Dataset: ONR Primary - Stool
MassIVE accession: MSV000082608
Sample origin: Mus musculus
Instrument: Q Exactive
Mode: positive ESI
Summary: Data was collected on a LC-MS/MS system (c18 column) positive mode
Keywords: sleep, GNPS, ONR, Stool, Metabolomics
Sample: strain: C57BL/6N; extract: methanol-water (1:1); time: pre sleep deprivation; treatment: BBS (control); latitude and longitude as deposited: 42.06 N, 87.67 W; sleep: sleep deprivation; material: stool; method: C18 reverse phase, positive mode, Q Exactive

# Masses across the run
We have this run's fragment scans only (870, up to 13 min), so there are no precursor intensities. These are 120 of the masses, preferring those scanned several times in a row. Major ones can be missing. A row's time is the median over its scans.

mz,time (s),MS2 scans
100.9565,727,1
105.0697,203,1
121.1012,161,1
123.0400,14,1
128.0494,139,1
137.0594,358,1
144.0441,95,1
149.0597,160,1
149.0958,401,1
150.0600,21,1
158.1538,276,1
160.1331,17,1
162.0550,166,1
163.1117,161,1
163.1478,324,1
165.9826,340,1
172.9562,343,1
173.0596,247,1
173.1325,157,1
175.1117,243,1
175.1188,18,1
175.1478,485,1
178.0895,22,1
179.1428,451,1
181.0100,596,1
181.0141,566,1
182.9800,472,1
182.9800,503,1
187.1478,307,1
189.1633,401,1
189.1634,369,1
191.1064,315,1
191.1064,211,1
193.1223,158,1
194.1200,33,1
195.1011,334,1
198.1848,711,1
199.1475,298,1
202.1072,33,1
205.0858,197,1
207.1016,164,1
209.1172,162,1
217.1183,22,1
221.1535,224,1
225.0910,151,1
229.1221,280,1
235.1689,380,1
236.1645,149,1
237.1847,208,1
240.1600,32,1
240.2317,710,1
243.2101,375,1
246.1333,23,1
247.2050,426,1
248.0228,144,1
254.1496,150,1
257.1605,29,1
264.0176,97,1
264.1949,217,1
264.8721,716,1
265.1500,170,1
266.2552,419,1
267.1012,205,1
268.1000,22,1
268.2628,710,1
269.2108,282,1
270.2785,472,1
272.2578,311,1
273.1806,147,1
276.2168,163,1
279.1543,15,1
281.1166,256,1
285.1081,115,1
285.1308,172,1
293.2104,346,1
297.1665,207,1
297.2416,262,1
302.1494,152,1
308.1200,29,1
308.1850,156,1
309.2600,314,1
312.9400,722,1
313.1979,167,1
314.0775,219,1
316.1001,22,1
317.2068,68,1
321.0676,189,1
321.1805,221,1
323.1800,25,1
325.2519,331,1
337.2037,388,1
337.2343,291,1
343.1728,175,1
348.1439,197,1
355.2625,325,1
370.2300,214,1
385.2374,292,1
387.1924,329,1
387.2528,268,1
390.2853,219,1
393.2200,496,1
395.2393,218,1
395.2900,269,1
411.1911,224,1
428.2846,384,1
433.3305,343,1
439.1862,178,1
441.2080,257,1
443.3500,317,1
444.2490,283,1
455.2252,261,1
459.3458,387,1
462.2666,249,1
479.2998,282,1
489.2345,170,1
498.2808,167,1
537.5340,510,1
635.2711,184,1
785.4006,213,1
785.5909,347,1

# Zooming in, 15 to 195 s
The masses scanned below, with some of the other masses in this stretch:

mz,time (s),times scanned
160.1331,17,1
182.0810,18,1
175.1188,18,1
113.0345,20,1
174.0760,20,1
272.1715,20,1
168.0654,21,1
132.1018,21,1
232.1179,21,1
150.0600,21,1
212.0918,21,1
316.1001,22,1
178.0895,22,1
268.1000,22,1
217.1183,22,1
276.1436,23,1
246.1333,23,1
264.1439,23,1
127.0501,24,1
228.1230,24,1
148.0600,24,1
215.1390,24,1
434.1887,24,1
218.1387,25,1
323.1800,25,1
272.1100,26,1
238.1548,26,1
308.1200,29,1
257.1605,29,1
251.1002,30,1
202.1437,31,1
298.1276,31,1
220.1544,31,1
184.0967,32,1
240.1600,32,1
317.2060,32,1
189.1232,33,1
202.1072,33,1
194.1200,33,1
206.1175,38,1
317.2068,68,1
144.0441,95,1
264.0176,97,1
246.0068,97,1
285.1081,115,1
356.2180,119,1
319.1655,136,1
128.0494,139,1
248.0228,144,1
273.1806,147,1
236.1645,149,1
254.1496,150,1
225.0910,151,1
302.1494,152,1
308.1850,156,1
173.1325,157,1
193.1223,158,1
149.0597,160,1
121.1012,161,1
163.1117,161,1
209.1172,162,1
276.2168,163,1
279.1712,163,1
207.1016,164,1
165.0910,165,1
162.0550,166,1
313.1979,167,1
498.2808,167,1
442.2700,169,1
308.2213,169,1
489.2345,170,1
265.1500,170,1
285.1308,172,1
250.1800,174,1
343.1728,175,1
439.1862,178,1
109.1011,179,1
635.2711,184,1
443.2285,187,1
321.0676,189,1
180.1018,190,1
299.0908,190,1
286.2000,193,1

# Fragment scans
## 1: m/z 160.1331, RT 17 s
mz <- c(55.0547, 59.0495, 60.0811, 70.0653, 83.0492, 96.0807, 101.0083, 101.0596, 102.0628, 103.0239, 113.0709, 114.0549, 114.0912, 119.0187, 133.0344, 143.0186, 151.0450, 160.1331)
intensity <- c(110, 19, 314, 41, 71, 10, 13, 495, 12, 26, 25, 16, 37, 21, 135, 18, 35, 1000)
The ion is C8H18NO2+. Confidence 1.00.
Peak assignments: m/z 55.0547 C4H7+; m/z 60.0811 C3H10N+; m/z 70.0653 C4H8N+ loss of C4H10O2; m/z 83.0492 C5H7O+; m/z 101.0596 C5H9O2+ loss of C3H9N; m/z 114.0912 C6H12NO+ loss of C2H6O; m/z 160.1331 precursor

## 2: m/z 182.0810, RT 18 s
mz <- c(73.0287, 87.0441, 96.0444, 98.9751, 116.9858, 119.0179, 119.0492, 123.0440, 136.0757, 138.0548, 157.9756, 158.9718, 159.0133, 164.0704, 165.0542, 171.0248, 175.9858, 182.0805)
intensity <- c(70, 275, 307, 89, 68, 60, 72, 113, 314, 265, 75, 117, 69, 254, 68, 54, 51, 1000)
The ion is C9H12NO3+. Confidence 1.00.
Candidates for C9H11NO3 [M+H]+, with the chance of each: Tyrosine, NC(Cc1ccc(O)cc1)C(=O)O, p=0.16; 4-(4-oxo-1-pyridinyl)butanoic acid, O=C(O)CCCn1ccc(=O)cc1, p=0.05; none of these, p=0.79
Peak assignments: m/z 73.0287 C3H5O2+; m/z 87.0441 C4H7O2+ loss of C5H5NO; m/z 96.0444 C5H6NO+ loss of C4H6O2; m/z 119.0492 C8H7O+ loss of CH5NO2; m/z 123.0440 C7H7O2+ loss of C2H5NO; m/z 136.0757 C8H10NO+ loss of CH2O2; m/z 138.0548 C7H8NO2+ loss of C2H4O; m/z 164.0704 C9H10NO2+ loss of H2O; m/z 165.0542 C9H9O3+ loss of NH3; m/z 182.0805 precursor

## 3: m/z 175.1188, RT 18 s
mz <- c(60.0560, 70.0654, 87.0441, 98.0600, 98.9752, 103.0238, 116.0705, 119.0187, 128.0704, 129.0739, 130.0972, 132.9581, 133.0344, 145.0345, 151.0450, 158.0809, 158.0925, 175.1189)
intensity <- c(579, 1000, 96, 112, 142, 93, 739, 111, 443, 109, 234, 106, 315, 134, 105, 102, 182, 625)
The ion is C6H15N4O2+. Confidence 1.00.
Peak assignments: m/z 70.0654 C4H8N+; m/z 87.0441 C4H7O2+ loss of C2H8N4; m/z 98.0600 C5H8NO+ loss of CH7N3O; m/z 116.0705 C5H10NO2+ loss of CH5N3; m/z 130.0972 C5H12N3O+ loss of CH3NO; m/z 158.0925 C6H12N3O2+ loss of NH3; m/z 175.1189 precursor

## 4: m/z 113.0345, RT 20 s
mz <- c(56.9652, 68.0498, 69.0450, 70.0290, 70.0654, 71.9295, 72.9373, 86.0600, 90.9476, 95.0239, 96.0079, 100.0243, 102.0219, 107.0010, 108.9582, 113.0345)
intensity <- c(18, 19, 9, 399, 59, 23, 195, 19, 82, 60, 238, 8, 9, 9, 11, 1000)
[M+H]+, C4H4N2O2, O=c1cc[nH]c(=O)[nH]1, Uracil [level 2] No standard was run, so an isomer is possible. Compound class: Organoheterocyclic compounds > Diazines.
Peak assignments: m/z 69.0450 C3H5N2+ loss of CO2; m/z 70.0290 C3H4NO+ loss of HNCO; m/z 95.0239 C4H3N2O+ loss of H2O; m/z 96.0079 C4H2NO2+ loss of NH3; m/z 113.0345 precursor

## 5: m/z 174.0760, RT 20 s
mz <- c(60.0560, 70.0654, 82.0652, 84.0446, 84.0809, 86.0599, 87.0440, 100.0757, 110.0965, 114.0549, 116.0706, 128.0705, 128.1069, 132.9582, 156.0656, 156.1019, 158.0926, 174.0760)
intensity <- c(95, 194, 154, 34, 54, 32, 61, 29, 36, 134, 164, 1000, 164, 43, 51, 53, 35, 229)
Likely formula C7H11NO4 ([M+H]+, ion C7H12NO4+). Confidence 0.95.
Candidates for C7H11NO4 [M+H]+, with the chance of each: 2,6-Piperidinedicarboxylic acid, O=C(O)C1CCCC(C(=O)O)N1, p=0.14; none of these, p=0.86
Peak assignments: m/z 70.0654 C4H8N+; m/z 82.0652 C5H8N+ loss of C2H4O4; m/z 84.0809 C5H10N+ loss of C2H2O4; m/z 87.0440 C4H7O2+ loss of C3H5NO2; m/z 114.0549 C5H8NO2+ loss of C2H4O2; m/z 116.0706 C5H10NO2+ loss of C2H2O2; m/z 128.0705 C6H10NO2+ loss of CH2O2; m/z 156.0656 C7H10NO3+ loss of H2O; m/z 174.0760 precursor

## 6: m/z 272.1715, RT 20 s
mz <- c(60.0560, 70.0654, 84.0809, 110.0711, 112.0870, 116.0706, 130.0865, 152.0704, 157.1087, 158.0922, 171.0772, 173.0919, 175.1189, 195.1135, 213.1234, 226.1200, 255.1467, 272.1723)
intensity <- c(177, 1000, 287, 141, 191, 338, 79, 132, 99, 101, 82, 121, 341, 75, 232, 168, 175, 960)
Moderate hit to Prolylarginine, C(=N)(N)NCCCC(NC(=O)C1CCCN1)C(=O)O; C11H21N5O3 as [M+H]+. The formula is firmer than the structure. (Organic acids and derivatives > Carboxylic acids and derivatives).
Peak assignments: m/z 70.0654 C4H8N+; m/z 84.0809 C5H10N+; m/z 110.0711 C5H8N3+; m/z 112.0870 C5H10N3+; m/z 116.0706 C5H10NO2+; m/z 130.0865 C6H12NO2+; m/z 157.1087 C6H13N4O+; m/z 158.0922 C6H12N3O2+; m/z 175.1189 C6H15N4O2+ loss of C5H7NO; m/z 195.1135 C10H15N2O2+ loss of CH7N3O; m/z 213.1234 C10H17N2O3+ loss of CH5N3; m/z 272.1723 precursor

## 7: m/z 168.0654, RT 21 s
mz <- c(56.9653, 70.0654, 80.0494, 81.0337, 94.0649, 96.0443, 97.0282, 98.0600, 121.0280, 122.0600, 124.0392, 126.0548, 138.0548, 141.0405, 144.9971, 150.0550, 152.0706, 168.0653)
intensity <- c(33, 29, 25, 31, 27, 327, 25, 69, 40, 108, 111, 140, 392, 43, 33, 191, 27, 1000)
The ion is C8H10NO3+. Confidence 1.00.
Peak assignments: m/z 70.0654 C4H8N+ loss of C4H2O3; m/z 80.0494 C5H6N+ loss of C3H4O3; m/z 81.0337 C5H5O+ loss of C3H5NO2; m/z 94.0649 C6H8N+ loss of C2H2O3; m/z 96.0443 C5H6NO+ loss of C3H4O2; m/z 97.0282 C5H5O2+ loss of C3H5NO; m/z 98.0600 C5H8NO+ loss of C3H2O2; m/z 121.0280 C7H5O2+ loss of CH5NO; m/z 122.0600 C7H8NO+ loss of CH2O2; m/z 124.0392 C6H6NO2+ loss of C2H4O; m/z 126.0548 C6H8NO2+ loss of C2H2O; m/z 138.0548 C7H8NO2+ loss of CH2O; m/z 150.0550 C8H8NO2+ loss of H2O; m/z 168.0653 precursor

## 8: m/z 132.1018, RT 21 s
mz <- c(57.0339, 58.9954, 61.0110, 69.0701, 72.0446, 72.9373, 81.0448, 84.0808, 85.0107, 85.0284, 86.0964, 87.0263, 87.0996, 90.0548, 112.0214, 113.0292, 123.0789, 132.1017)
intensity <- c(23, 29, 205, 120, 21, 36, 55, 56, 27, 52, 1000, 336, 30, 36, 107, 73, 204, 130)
Likely formula C6H13NO2 ([M+H]+, ion C6H14NO2+). Confidence 0.99. Likely class: Carboxylic acids and derivatives.
Candidates for C6H13NO2 [M+H]+, with the chance of each: Leucine, CC(C)CC(N)C(=O)O, p=0.29; Isoleucine, CCC(C)C(N)C(=O)O, p=0.13; Norleucine, CCCCC(N)C(=O)O, p=0.03; none of these, p=0.55
Peak assignments: m/z 69.0701 C5H9+ loss of CH5NO2; m/z 84.0808 C5H10N+ loss of CH4O2; m/z 86.0964 C5H12N+ loss of CH2O2; m/z 132.1017 precursor

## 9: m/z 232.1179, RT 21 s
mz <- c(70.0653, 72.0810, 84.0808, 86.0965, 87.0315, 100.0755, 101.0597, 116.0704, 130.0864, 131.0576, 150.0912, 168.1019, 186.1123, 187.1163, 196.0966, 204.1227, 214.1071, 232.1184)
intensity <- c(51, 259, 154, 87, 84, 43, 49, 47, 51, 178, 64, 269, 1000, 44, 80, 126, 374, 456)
The ion is C10H18NO5+. Confidence 0.99. Likely class: Carboxylic acids and derivatives.
Peak assignments: m/z 70.0653 C4H8N+; m/z 72.0810 C4H10N+; m/z 84.0808 C5H10N+; m/z 86.0965 C5H12N+; m/z 100.0755 C5H10NO+; m/z 101.0597 C5H9O2+; m/z 116.0704 C5H10NO2+; m/z 130.0864 C6H12NO2+; m/z 150.0912 C9H12NO+; m/z 168.1019 C9H14NO2+ loss of CH2O2 + H2O; m/z 186.1123 C9H16NO3+ loss of CH2O2; m/z 196.0966 C10H14NO3+ loss of 2 H2O; m/z 204.1227 C9H18NO4+ loss of CO; m/z 214.1071 C10H16NO4+ loss of H2O; m/z 232.1184 precursor

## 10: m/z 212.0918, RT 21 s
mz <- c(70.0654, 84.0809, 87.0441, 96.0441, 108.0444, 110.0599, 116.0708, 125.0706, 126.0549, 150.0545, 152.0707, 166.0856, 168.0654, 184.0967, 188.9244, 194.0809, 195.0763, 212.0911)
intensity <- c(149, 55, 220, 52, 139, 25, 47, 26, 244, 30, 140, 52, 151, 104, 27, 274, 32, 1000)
Likely formula C10H13NO4 ([M+H]+, ion C10H14NO4+). Confidence 0.81.
Candidates for C10H13NO4 [M+H]+, with the chance of each: 4-[2-formyl-5-(hydroxymethyl)pyrrol-1-yl]butanoic acid, O=Cc1ccc(CO)n1CCCC(=O)O, p=0.14; none of these, p=0.86
Peak assignments: m/z 70.0654 C4H8N+; m/z 84.0809 C5H10N+; m/z 87.0441 C4H7O2+; m/z 96.0441 C5H6NO+; m/z 108.0444 C6H6NO+; m/z 110.0599 C6H8NO+; m/z 116.0708 C5H10NO2+ loss of C5H4O2; m/z 126.0549 C6H8NO2+ loss of C4H6O2; m/z 150.0545 C8H8NO2+ loss of C2H6O2; m/z 152.0707 C8H10NO2+ loss of C2H4O2; m/z 166.0856 C9H12NO2+ loss of CH2O2; m/z 168.0654 C8H10NO3+ loss of C2H4O; m/z 184.0967 C9H14NO3+ loss of CO; m/z 194.0809 C10H12NO3+ loss of H2O; m/z 212.0911 precursor

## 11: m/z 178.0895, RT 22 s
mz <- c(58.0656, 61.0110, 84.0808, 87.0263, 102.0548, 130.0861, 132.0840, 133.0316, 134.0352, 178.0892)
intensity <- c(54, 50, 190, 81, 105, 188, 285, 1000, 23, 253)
Likely formula C7H15NO2S ([M+H]+, ion C7H16NO2S+). Confidence 1.00. Likely class: Carboxylic acids and derivatives.
Candidates for C7H15NO2S [M+H]+, with the chance of each: 2-(dimethylamino)-4-methylsulfanylbutanoic acid, CSCCC(C(=O)O)N(C)C, p=0.35; 2-(ethylamino)-4-methylsulfanylbutanoic acid, CCNC(CCSC)C(=O)O, p=0.06; none of these, p=0.59
Peak assignments: m/z 58.0656 C3H8N+; m/z 61.0110 C2H5S+; m/z 84.0808 C5H10N+ loss of C2H6O2S; m/z 87.0263 C4H7S+ loss of C3H9NO2; m/z 102.0548 C4H8NO2+ loss of C3H8S; m/z 130.0861 C6H12NO2+ loss of CH4S; m/z 132.0840 C6H14NS+ loss of CH2O2; m/z 133.0316 C5H9O2S+ loss of C2H7N; m/z 178.0892 precursor

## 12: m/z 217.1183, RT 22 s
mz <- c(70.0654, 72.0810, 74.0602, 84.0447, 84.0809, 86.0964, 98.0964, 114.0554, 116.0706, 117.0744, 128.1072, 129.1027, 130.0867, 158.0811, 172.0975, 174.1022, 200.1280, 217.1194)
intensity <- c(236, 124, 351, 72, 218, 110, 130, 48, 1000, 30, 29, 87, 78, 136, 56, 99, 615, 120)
Likely formula C9H16N2O4 ([M+H]+, ion C9H17N2O4+). Confidence 0.98. Likely class: Carboxylic acids and derivatives.
Candidates for C9H16N2O4 [M+H]+, with the chance of each: H-thr-pro-oh, CC(O)C(N)C(=O)N1CCCC1C(=O)O, p=0.47; none of these, p=0.53
Peak assignments: m/z 70.0654 C4H8N+; m/z 72.0810 C4H10N+; m/z 74.0602 C3H8NO+; m/z 84.0447 C4H6NO+; m/z 84.0809 C5H10N+; m/z 86.0964 C5H12N+; m/z 98.0964 C6H12N+; m/z 114.0554 C5H8NO2+; m/z 116.0706 C5H10NO2+; m/z 129.1027 C6H13N2O+ loss of C3H4O3; m/z 130.0867 C6H12NO2+ loss of C3H5NO2; m/z 158.0811 C7H12NO3+ loss of C2H5NO; m/z 172.0975 C8H14NO3+ loss of CH3NO; m/z 217.1194 precursor

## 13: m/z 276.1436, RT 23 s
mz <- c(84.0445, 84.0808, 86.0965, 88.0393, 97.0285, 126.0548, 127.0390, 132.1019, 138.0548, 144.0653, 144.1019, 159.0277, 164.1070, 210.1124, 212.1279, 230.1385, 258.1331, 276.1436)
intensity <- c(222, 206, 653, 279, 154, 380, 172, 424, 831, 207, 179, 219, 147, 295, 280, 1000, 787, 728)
The ion is C12H22NO6+. Confidence 1.00. Likely class: Carboxylic acids and derivatives.
Candidates for C12H23NO7 [M+H-H2O]+, with the chance of each: CC(C)CC(NC(C=O)C(O)C(O)C(O)CO)C(=O)O, p=0.25; CC(C)CC(NCC(=O)C(O)C(O)C(O)CO)C(=O)O, p=0.06; none of these, p=0.69
Peak assignments: m/z 84.0445 C4H6NO+; m/z 84.0808 C5H10N+; m/z 86.0965 C5H12N+; m/z 88.0393 C3H6NO2+; m/z 97.0285 C5H5O2+; m/z 126.0548 C6H8NO2+; m/z 127.0390 C6H7O3+; m/z 132.1019 C6H14NO2+; m/z 138.0548 C7H8NO2+; m/z 144.0653 C6H10NO3+; m/z 144.1019 C7H14NO2+; m/z 159.0277 C6H7O5+; m/z 164.1070 C10H14NO+; m/z 210.1124 C11H16NO3+; m/z 212.1279 C11H18NO3+ loss of CH2O2 + H2O; m/z 230.1385 C11H20NO4+ loss of CH2O2; m/z 258.1331 C12H20NO5+ loss of H2O; m/z 276.1436 precursor

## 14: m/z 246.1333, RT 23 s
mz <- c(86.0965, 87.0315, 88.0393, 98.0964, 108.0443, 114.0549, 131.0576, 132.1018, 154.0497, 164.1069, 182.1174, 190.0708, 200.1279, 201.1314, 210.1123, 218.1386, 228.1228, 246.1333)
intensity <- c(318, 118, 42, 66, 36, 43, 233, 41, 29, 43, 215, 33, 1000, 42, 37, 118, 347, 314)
The ion is C11H20NO5+. Confidence 1.00. Likely class: Carboxylic acids and derivatives.
Peak assignments: m/z 86.0965 C5H12N+; m/z 88.0393 C3H6NO2+; m/z 98.0964 C6H12N+; m/z 114.0549 C5H8NO2+; m/z 132.1018 C6H14NO2+; m/z 164.1069 C10H14NO+; m/z 182.1174 C10H16NO2+ loss of CH2O2 + H2O; m/z 200.1279 C10H18NO3+ loss of CH2O2; m/z 218.1386 C10H20NO4+ loss of CO; m/z 228.1228 C11H18NO4+ loss of H2O; m/z 246.1333 precursor

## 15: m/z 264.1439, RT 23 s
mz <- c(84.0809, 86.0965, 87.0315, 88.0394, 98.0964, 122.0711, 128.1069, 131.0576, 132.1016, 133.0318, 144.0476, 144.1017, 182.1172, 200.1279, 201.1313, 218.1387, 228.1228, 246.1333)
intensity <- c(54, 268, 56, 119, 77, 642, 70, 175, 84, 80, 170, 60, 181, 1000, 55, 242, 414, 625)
Likely formula C11H21NO6 ([M+H]+, ion C11H22NO6+). Confidence 0.98.
Candidates for C11H21NO6 [M+H]+, with the chance of each: CC(C)CC(NCC(=O)C(O)C(O)CO)C(=O)O, p=0.19; CC(C)CC(NCC1(O)OCC(O)C1O)C(=O)O (in silico), p=0.06; none of these, p=0.75
Peak assignments: m/z 84.0809 C5H10N+; m/z 86.0965 C5H12N+; m/z 88.0394 C3H6NO2+; m/z 98.0964 C6H12N+; m/z 128.1069 C7H14NO+; m/z 132.1016 C6H14NO2+; m/z 144.1017 C7H14NO2+; m/z 182.1172 C10H16NO2+; m/z 200.1279 C10H18NO3+ loss of CH2O2 + H2O; m/z 218.1387 C10H20NO4+ loss of CH2O2; m/z 228.1228 C11H18NO4+ loss of 2 H2O; m/z 246.1333 C11H20NO5+ loss of H2O

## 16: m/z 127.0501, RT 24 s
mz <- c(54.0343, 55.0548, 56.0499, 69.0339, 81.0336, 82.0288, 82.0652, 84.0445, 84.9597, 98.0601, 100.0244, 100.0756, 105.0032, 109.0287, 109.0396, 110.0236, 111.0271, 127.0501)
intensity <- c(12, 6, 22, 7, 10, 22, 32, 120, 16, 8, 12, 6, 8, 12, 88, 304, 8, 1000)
C5H6N2O2, seen as [M+H]+. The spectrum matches Thymine, Cc1cnc(O)nc1O (MSI level 2). No standard was run, so an isomer is possible. Class: Diazines.
Peak assignments: m/z 54.0343 C3H4N+ loss of C2H3NO2; m/z 56.0499 C3H6N+ loss of C2HNO2; m/z 82.0288 C4H4NO+ loss of CH3NO; m/z 84.0445 C4H6NO+ loss of HNCO; m/z 109.0396 C5H5N2O+ loss of H2O; m/z 110.0236 C5H4NO2+ loss of NH3; m/z 127.0501 precursor

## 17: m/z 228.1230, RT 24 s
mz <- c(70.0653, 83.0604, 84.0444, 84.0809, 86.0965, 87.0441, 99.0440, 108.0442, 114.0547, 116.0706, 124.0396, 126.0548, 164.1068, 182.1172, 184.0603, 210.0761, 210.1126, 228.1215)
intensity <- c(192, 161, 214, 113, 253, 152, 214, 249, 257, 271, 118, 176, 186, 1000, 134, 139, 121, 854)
Appears at about the same time as scan 15, and the two masses fit one molecule, C11H21NO6, as [M+H]+ there and [M+H-2H2O]+ here. So this ion is probably C11H18NO4+.
Peak assignments: m/z 70.0653 C4H8N+; m/z 84.0444 C4H6NO+; m/z 84.0809 C5H10N+; m/z 86.0965 C5H12N+; m/z 87.0441 C4H7O2+; m/z 99.0440 C5H7O2+; m/z 108.0442 C6H6NO+; m/z 114.0547 C5H8NO2+; m/z 116.0706 C5H10NO2+; m/z 124.0396 C6H6NO2+; m/z 126.0548 C6H8NO2+; m/z 164.1068 C10H14NO+ loss of CH2O2 + H2O; m/z 182.1172 C10H16NO2+ loss of CH2O2; m/z 184.0603 C8H10NO4+ loss of C3H8; m/z 210.1126 C11H16NO3+ loss of H2O; m/z 228.1215 precursor

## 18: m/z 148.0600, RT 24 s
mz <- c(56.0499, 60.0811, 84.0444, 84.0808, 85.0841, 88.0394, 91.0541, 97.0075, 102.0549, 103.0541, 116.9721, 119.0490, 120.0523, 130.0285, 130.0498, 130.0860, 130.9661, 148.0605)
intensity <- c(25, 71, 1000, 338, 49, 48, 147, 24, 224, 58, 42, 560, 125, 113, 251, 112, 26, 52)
C5H9NO4, seen as [M+H]+; assigned to glutamic acid, NC(CCC(=O)O)C(=O)O. Confidence 0.92. Likely class: Carboxylic acids and derivatives.
Candidates for C5H9NO4 [M+H]+, with the chance of each: glutamic acid, NC(CCC(=O)O)C(=O)O, p=0.92; none of these, p=0.08
Peak assignments: m/z 60.0811 C3H10N+ loss of C2O4; m/z 84.0444 C4H6NO+ loss of CH2O2 + H2O; m/z 88.0394 C3H6NO2+ loss of C2H4O2; m/z 102.0549 C4H8NO2+ loss of CH2O2; m/z 130.0498 C5H8NO3+ loss of H2O; m/z 148.0605 precursor

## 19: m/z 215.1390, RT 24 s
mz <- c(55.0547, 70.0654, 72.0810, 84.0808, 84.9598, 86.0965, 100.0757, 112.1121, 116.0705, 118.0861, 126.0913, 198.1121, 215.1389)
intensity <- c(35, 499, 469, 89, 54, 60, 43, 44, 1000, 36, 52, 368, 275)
Likely formula C10H18N2O3 ([M+H]+, ion C10H19N2O3+). Confidence 0.97. Likely class: Carboxylic acids and derivatives.
Candidates for C10H18N2O3 [M+H]+, with the chance of each: 1-(5-aminopentanoyl)pyrrolidine-2-carboxylic acid, NCCCCC(=O)N1CCCC1C(=O)O (in silico), p=0.19; none of these, p=0.81
Peak assignments: m/z 70.0654 C4H8N+; m/z 72.0810 C4H10N+; m/z 84.0808 C5H10N+; m/z 86.0965 C5H12N+; m/z 100.0757 C5H10NO+; m/z 112.1121 C7H14N+; m/z 116.0705 C5H10NO2+ loss of C5H9NO; m/z 126.0913 C7H12NO+ loss of C3H7NO2; m/z 198.1121 C10H16NO3+ loss of NH3; m/z 215.1389 precursor

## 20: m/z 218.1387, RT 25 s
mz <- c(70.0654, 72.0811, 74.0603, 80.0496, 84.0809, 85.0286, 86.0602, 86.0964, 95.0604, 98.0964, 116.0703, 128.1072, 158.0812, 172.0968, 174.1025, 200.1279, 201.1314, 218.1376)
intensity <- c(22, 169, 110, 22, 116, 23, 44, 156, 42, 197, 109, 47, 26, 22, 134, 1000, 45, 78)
The ion is C10H20NO4+. Confidence 1.00.
Peak assignments: m/z 72.0811 C4H10N+; m/z 74.0603 C3H8NO+; m/z 84.0809 C5H10N+; m/z 86.0602 C4H8NO+; m/z 86.0964 C5H12N+; m/z 98.0964 C6H12N+; m/z 116.0703 C5H10NO2+; m/z 128.1072 C7H14NO+ loss of C3H6O3; m/z 200.1279 C10H18NO3+ loss of H2O; m/z 218.1376 precursor

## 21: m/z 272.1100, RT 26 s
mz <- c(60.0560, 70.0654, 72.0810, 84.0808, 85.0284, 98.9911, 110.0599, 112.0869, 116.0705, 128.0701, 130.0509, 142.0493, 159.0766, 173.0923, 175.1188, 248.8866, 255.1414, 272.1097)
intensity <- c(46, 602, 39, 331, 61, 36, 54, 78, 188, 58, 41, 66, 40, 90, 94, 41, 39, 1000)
The ion is C10H19NNaO6+. Another ion of the same compound would help confirm this. Confidence 0.94.
Peak assignments: m/z 70.0654 C4H8N+; m/z 72.0810 C4H10N+; m/z 84.0808 C5H10N+; m/z 85.0284 C4H5O2+; m/z 110.0599 C6H8NO+; m/z 116.0705 C5H10NO2+; m/z 128.0701 C6H10NO2+; m/z 142.0493 C6H8NO3+; m/z 272.1097 precursor

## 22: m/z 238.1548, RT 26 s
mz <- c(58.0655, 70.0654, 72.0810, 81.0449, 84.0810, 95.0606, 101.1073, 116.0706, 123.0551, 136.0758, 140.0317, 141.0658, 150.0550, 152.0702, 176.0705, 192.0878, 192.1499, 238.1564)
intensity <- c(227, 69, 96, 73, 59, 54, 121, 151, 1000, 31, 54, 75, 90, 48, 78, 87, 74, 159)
The ion is C12H20N3O2+. Confidence 0.92.
Peak assignments: m/z 58.0655 C3H8N+; m/z 70.0654 C4H8N+; m/z 72.0810 C4H10N+; m/z 81.0449 C4H5N2+; m/z 84.0810 C5H10N+; m/z 95.0606 C5H7N2+; m/z 101.1073 C5H13N2+; m/z 116.0706 C5H10NO2+; m/z 123.0551 C6H7N2O+; m/z 141.0658 C6H9N2O2+ loss of C6H11N; m/z 150.0550 C8H8NO2+ loss of C4H12N2; m/z 152.0702 C8H10NO2+ loss of C4H10N2; m/z 192.1499 C11H18N3+ loss of CH2O2; m/z 238.1564 precursor

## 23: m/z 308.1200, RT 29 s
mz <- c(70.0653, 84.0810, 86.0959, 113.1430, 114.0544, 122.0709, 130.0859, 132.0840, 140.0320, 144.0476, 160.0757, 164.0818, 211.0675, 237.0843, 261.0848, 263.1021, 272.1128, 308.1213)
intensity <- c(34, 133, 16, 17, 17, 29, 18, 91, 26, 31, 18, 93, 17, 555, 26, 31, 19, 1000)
Likely formula C12H19N3O5 ([M+Na]+, ion C12H19N3NaO5+). Confidence 0.96.
Peak assignments: m/z 70.0653 C4H8N+; m/z 84.0810 C5H10N+; m/z 122.0709 C6H8N3+; m/z 140.0320 C4H7NNaO3+; m/z 164.0818 C8H10N3O+; m/z 237.0843 C9H14N2NaO4+ loss of C3H5NO; m/z 261.0848 C11H14N2NaO4+ loss of CH5NO; m/z 308.1213 precursor

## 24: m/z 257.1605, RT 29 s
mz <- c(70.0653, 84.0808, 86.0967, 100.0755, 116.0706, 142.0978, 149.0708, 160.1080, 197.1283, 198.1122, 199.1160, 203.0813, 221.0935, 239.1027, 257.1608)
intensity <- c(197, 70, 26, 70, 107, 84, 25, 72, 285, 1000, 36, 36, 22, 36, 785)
Likely formula C11H20N4O3 ([M+H]+, ion C11H21N4O3+). Confidence 0.97. Likely class: Carboxylic acids and derivatives.
Candidates for C11H20N4O3 [M+H]+, with the chance of each: N=C(N)NCCCCC(=O)N1CCCC1C(=O)O (in silico), p=0.20; none of these, p=0.80
Peak assignments: m/z 70.0653 C4H8N+; m/z 84.0808 C5H10N+; m/z 100.0755 C5H10NO+; m/z 116.0706 C5H10NO2+; m/z 142.0978 C6H12N3O+; m/z 160.1080 C6H14N3O2+ loss of C5H7NO; m/z 197.1283 C10H17N2O2+ loss of CH4N2O; m/z 198.1122 C10H16NO3+ loss of CH5N3; m/z 257.1608 precursor

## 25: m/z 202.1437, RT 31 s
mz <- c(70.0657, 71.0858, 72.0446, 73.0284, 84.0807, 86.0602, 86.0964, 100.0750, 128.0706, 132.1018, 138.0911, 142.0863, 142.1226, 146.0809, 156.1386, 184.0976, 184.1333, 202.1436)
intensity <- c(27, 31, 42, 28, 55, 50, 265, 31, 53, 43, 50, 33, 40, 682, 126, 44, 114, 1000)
The ion is C10H20NO3+. Confidence 1.00.
Peak assignments: m/z 70.0657 C4H8N+; m/z 71.0858 C5H11+; m/z 72.0446 C3H6NO+; m/z 73.0284 C3H5O2+; m/z 84.0807 C5H10N+; m/z 86.0602 C4H8NO+; m/z 86.0964 C5H12N+; m/z 100.0750 C5H10NO+; m/z 128.0706 C6H10NO2+ loss of C4H10O; m/z 132.1018 C6H14NO2+ loss of C4H6O; m/z 138.0911 C8H12NO+; m/z 142.0863 C7H12NO2+ loss of C3H8O; m/z 142.1226 C8H16NO+ loss of C2H4O2; m/z 146.0809 C6H12NO3+ loss of C4H8; m/z 156.1386 C9H18NO+ loss of CH2O2; m/z 184.1333 C10H18NO2+ loss of H2O; m/z 202.1436 precursor

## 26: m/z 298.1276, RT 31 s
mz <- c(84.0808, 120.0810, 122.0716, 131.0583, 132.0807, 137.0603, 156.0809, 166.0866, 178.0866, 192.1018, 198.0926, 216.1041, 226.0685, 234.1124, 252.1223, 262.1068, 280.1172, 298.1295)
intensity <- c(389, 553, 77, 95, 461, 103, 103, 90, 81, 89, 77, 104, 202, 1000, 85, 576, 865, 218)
Likely formula C14H19NO6 ([M+H]+, ion C14H20NO6+). Confidence 0.97.
Candidates for C14H19NO6 [M+H]+, with the chance of each: O=C(O)C(Cc1ccccc1)NCC1(O)OCC(O)C1O, p=0.15; O=C(O)C(Cc1ccccc1)NCC(=O)C(O)C(O)CO, p=0.13; none of these, p=0.72
Peak assignments: m/z 84.0808 C5H10N+; m/z 120.0810 C8H10N+; m/z 132.0807 C9H10N+; m/z 137.0603 C8H9O2+; m/z 156.0809 C11H10N+; m/z 166.0866 C9H12NO2+; m/z 178.0866 C10H12NO2+; m/z 192.1018 C11H14NO2+; m/z 234.1124 C13H16NO3+ loss of CH2O2 + H2O; m/z 252.1223 C13H18NO4+ loss of CH2O2; m/z 262.1068 C14H16NO4+ loss of 2 H2O; m/z 280.1172 C14H18NO5+ loss of H2O; m/z 298.1295 precursor

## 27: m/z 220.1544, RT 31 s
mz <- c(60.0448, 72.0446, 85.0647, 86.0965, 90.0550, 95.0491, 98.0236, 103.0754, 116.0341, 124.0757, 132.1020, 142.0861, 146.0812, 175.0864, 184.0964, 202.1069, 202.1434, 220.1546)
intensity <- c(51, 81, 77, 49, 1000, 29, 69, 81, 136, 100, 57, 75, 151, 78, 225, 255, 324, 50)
Likely formula C10H21NO4 ([M+H]+, ion C10H22NO4+). Confidence 0.97.
Peak assignments: m/z 60.0448 C2H6NO+; m/z 72.0446 C3H6NO+; m/z 85.0647 C5H9O+; m/z 86.0965 C5H12N+; m/z 90.0550 C3H8NO2+; m/z 98.0236 C4H4NO2+; m/z 103.0754 C5H11O2+; m/z 116.0341 C4H6NO3+; m/z 124.0757 C7H10NO+; m/z 132.1020 C6H14NO2+ loss of C4H8O2; m/z 142.0861 C7H12NO2+; m/z 146.0812 C6H12NO3+ loss of C4H10O; m/z 202.1434 C10H20NO3+ loss of H2O; m/z 220.1546 precursor

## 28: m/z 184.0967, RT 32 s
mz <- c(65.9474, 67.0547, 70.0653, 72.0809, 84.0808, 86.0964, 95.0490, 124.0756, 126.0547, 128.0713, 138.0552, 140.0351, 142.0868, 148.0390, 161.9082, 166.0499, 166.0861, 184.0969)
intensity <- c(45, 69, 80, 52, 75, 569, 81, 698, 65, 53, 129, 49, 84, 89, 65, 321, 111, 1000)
The ion is C9H14NO3+. Confidence 1.00.
Candidates for C9H15NO4 [M+H-H2O]+, with the chance of each: CC(=CC(=O)NCCC(=O)O)CCO (in silico), p=0.12; none of these, p=0.88
Peak assignments: m/z 67.0547 C5H7+; m/z 70.0653 C4H8N+; m/z 72.0809 C4H10N+; m/z 84.0808 C5H10N+; m/z 86.0964 C5H12N+ loss of C4H2O3; m/z 95.0490 C6H7O+ loss of C3H7NO2; m/z 124.0756 C7H10NO+ loss of C2H4O2; m/z 126.0547 C6H8NO2+ loss of C3H6O; m/z 128.0713 C6H10NO2+ loss of C3H4O; m/z 138.0552 C7H8NO2+ loss of C2H6O; m/z 142.0868 C7H12NO2+ loss of C2H2O; m/z 166.0861 C9H12NO2+ loss of H2O; m/z 184.0969 precursor

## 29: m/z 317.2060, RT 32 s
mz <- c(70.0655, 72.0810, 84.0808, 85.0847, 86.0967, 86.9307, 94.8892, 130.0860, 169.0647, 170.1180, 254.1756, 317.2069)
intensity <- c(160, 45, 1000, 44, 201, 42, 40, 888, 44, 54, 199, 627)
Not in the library, but it fragments like Lys-C8:0 (CCCCCCCC(=O)NC(CCCCN)C(=O)O) offset by +43.9898 = +CO2. Ion C15H29N2O5+, neutral C15H28N2O5. Suggests a carboxyl group added. Treat the relationship as a lead only.
Peak assignments: m/z 70.0655 C4H8N+; m/z 72.0810 C4H10N+; m/z 84.0808 C5H10N+; m/z 86.0967 C5H12N+; m/z 130.0860 C6H12NO2+; m/z 170.1180 C9H16NO2+; m/z 254.1756 C14H24NO3+ loss of CH5NO2; m/z 317.2069 precursor

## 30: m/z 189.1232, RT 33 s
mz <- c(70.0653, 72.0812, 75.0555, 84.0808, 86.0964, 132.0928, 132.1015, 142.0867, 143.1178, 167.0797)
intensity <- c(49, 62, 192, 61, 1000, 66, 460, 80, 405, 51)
Likely formula C8H16N2O3 ([M+H]+, ion C8H17N2O3+). Confidence 0.96.
Candidates for C8H16N2O3 [M+H]+, with the chance of each: Gly-Ile, CCC(C)C(NC(=O)CN)C(=O)O, p=0.15; Gly-Leu, CC(C)CC(NC(=O)CN)C(=O)O, p=0.12; none of these, p=0.73
Peak assignments: m/z 70.0653 C4H8N+; m/z 72.0812 C4H10N+; m/z 75.0555 C2H7N2O+; m/z 84.0808 C5H10N+; m/z 86.0964 C5H12N+; m/z 132.1015 C6H14NO2+ loss of C2H3NO; m/z 142.0867 C7H12NO2+ loss of CH5NO; m/z 143.1178 C7H15N2O+ loss of CH2O2

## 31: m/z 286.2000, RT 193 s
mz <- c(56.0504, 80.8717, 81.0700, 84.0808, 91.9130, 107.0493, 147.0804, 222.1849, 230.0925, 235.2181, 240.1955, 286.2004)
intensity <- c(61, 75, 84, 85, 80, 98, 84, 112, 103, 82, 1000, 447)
The ion is C15H28NO4+. Confidence 0.97. Likely class: Carboxylic acids and derivatives.
Peak assignments: m/z 56.0504 C3H6N+; m/z 81.0700 C6H9+; m/z 84.0808 C5H10N+; m/z 107.0493 C7H7O+; m/z 147.0804 C10H11O+; m/z 222.1849 C14H24NO+ loss of CH2O2 + H2O; m/z 240.1955 C14H26NO2+ loss of CH2O2; m/z 286.2004 precursor

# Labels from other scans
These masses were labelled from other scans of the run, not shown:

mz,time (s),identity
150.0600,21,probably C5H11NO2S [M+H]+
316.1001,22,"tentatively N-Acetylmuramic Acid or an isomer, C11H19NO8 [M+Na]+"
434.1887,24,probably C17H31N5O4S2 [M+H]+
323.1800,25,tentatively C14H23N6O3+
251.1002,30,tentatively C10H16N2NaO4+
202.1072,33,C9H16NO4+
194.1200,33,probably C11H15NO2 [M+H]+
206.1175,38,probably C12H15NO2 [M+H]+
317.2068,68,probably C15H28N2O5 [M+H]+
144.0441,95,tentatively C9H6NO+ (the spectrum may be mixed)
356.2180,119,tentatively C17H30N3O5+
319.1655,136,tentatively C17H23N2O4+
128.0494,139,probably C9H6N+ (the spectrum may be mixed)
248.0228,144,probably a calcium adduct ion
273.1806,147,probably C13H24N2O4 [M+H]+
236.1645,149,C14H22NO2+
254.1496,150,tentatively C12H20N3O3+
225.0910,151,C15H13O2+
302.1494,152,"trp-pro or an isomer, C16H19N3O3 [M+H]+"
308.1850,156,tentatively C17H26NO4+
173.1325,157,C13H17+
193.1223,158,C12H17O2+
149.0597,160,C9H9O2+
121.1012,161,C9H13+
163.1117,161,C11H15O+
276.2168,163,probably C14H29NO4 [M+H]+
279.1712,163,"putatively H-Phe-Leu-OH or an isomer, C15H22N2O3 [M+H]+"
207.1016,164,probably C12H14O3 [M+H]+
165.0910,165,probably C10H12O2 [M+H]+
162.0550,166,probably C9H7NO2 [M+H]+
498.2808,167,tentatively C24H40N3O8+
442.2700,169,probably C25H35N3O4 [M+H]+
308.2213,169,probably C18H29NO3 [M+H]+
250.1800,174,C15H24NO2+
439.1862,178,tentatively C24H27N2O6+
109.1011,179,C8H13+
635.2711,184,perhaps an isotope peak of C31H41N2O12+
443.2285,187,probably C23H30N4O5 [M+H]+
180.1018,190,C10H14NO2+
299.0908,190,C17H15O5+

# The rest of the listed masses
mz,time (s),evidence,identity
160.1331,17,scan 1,C8H18NO2+
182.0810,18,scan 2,C9H12NO3+
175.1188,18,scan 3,C6H15N4O2+
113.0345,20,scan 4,"putatively Uracil, C4H4N2O2 [M+H]+"
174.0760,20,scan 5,probably C7H11NO4 [M+H]+
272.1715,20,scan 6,"tentatively Prolylarginine or an isomer, C11H21N5O3 [M+H]+"
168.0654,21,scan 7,C8H10NO3+
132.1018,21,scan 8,probably C6H13NO2 [M+H]+
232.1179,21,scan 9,C10H18NO5+
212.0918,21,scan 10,probably C10H13NO4 [M+H]+
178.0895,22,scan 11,probably C7H15NO2S [M+H]+
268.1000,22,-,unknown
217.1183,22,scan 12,probably C9H16N2O4 [M+H]+
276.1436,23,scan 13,C12H22NO6+
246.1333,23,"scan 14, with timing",probably [M+H-H2O]+ of the molecule that gives 264.1439 (C11H21NO6)
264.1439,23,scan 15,probably C11H21NO6 [M+H]+
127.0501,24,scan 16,"putatively Thymine, C5H6N2O2 [M+H]+"
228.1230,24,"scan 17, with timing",probably [M+H-2H2O]+ of the molecule that gives 264.1439 (C11H21NO6)
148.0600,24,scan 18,"glutamic acid, C5H9NO4 [M+H]+"
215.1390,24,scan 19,probably C10H18N2O3 [M+H]+
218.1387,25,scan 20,C10H20NO4+
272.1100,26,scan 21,probably C10H19NNaO6+
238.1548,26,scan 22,C12H20N3O2+
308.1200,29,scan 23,probably C12H19N3O5 [M+Na]+
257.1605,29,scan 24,probably C11H20N4O3 [M+H]+
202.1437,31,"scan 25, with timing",probably [M+H-H2O]+ of the molecule that gives 220.1544 (C10H21NO4)
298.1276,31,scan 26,probably C14H19NO6 [M+H]+
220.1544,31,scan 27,probably C10H21NO4 [M+H]+
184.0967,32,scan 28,C9H14NO3+
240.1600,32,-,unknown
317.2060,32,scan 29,C15H29N2O5+
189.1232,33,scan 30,probably C8H16N2O3 [M+H]+
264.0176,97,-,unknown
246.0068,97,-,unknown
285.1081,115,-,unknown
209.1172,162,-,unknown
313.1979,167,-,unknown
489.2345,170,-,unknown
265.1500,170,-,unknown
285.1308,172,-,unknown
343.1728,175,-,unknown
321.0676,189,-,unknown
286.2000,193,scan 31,C15H28NO4+

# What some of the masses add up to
- At 23 s, 3 masses probably come from one molecule, C11H21NO6: 264.1439 [M+H]+, 246.1333 [M+H-H2O]+ and 228.1230 [M+H-2H2O]+.
- At 31 s, 2 masses probably come from one molecule, C10H21NO4: 220.1544 [M+H]+ and 202.1437 [M+H-H2O]+.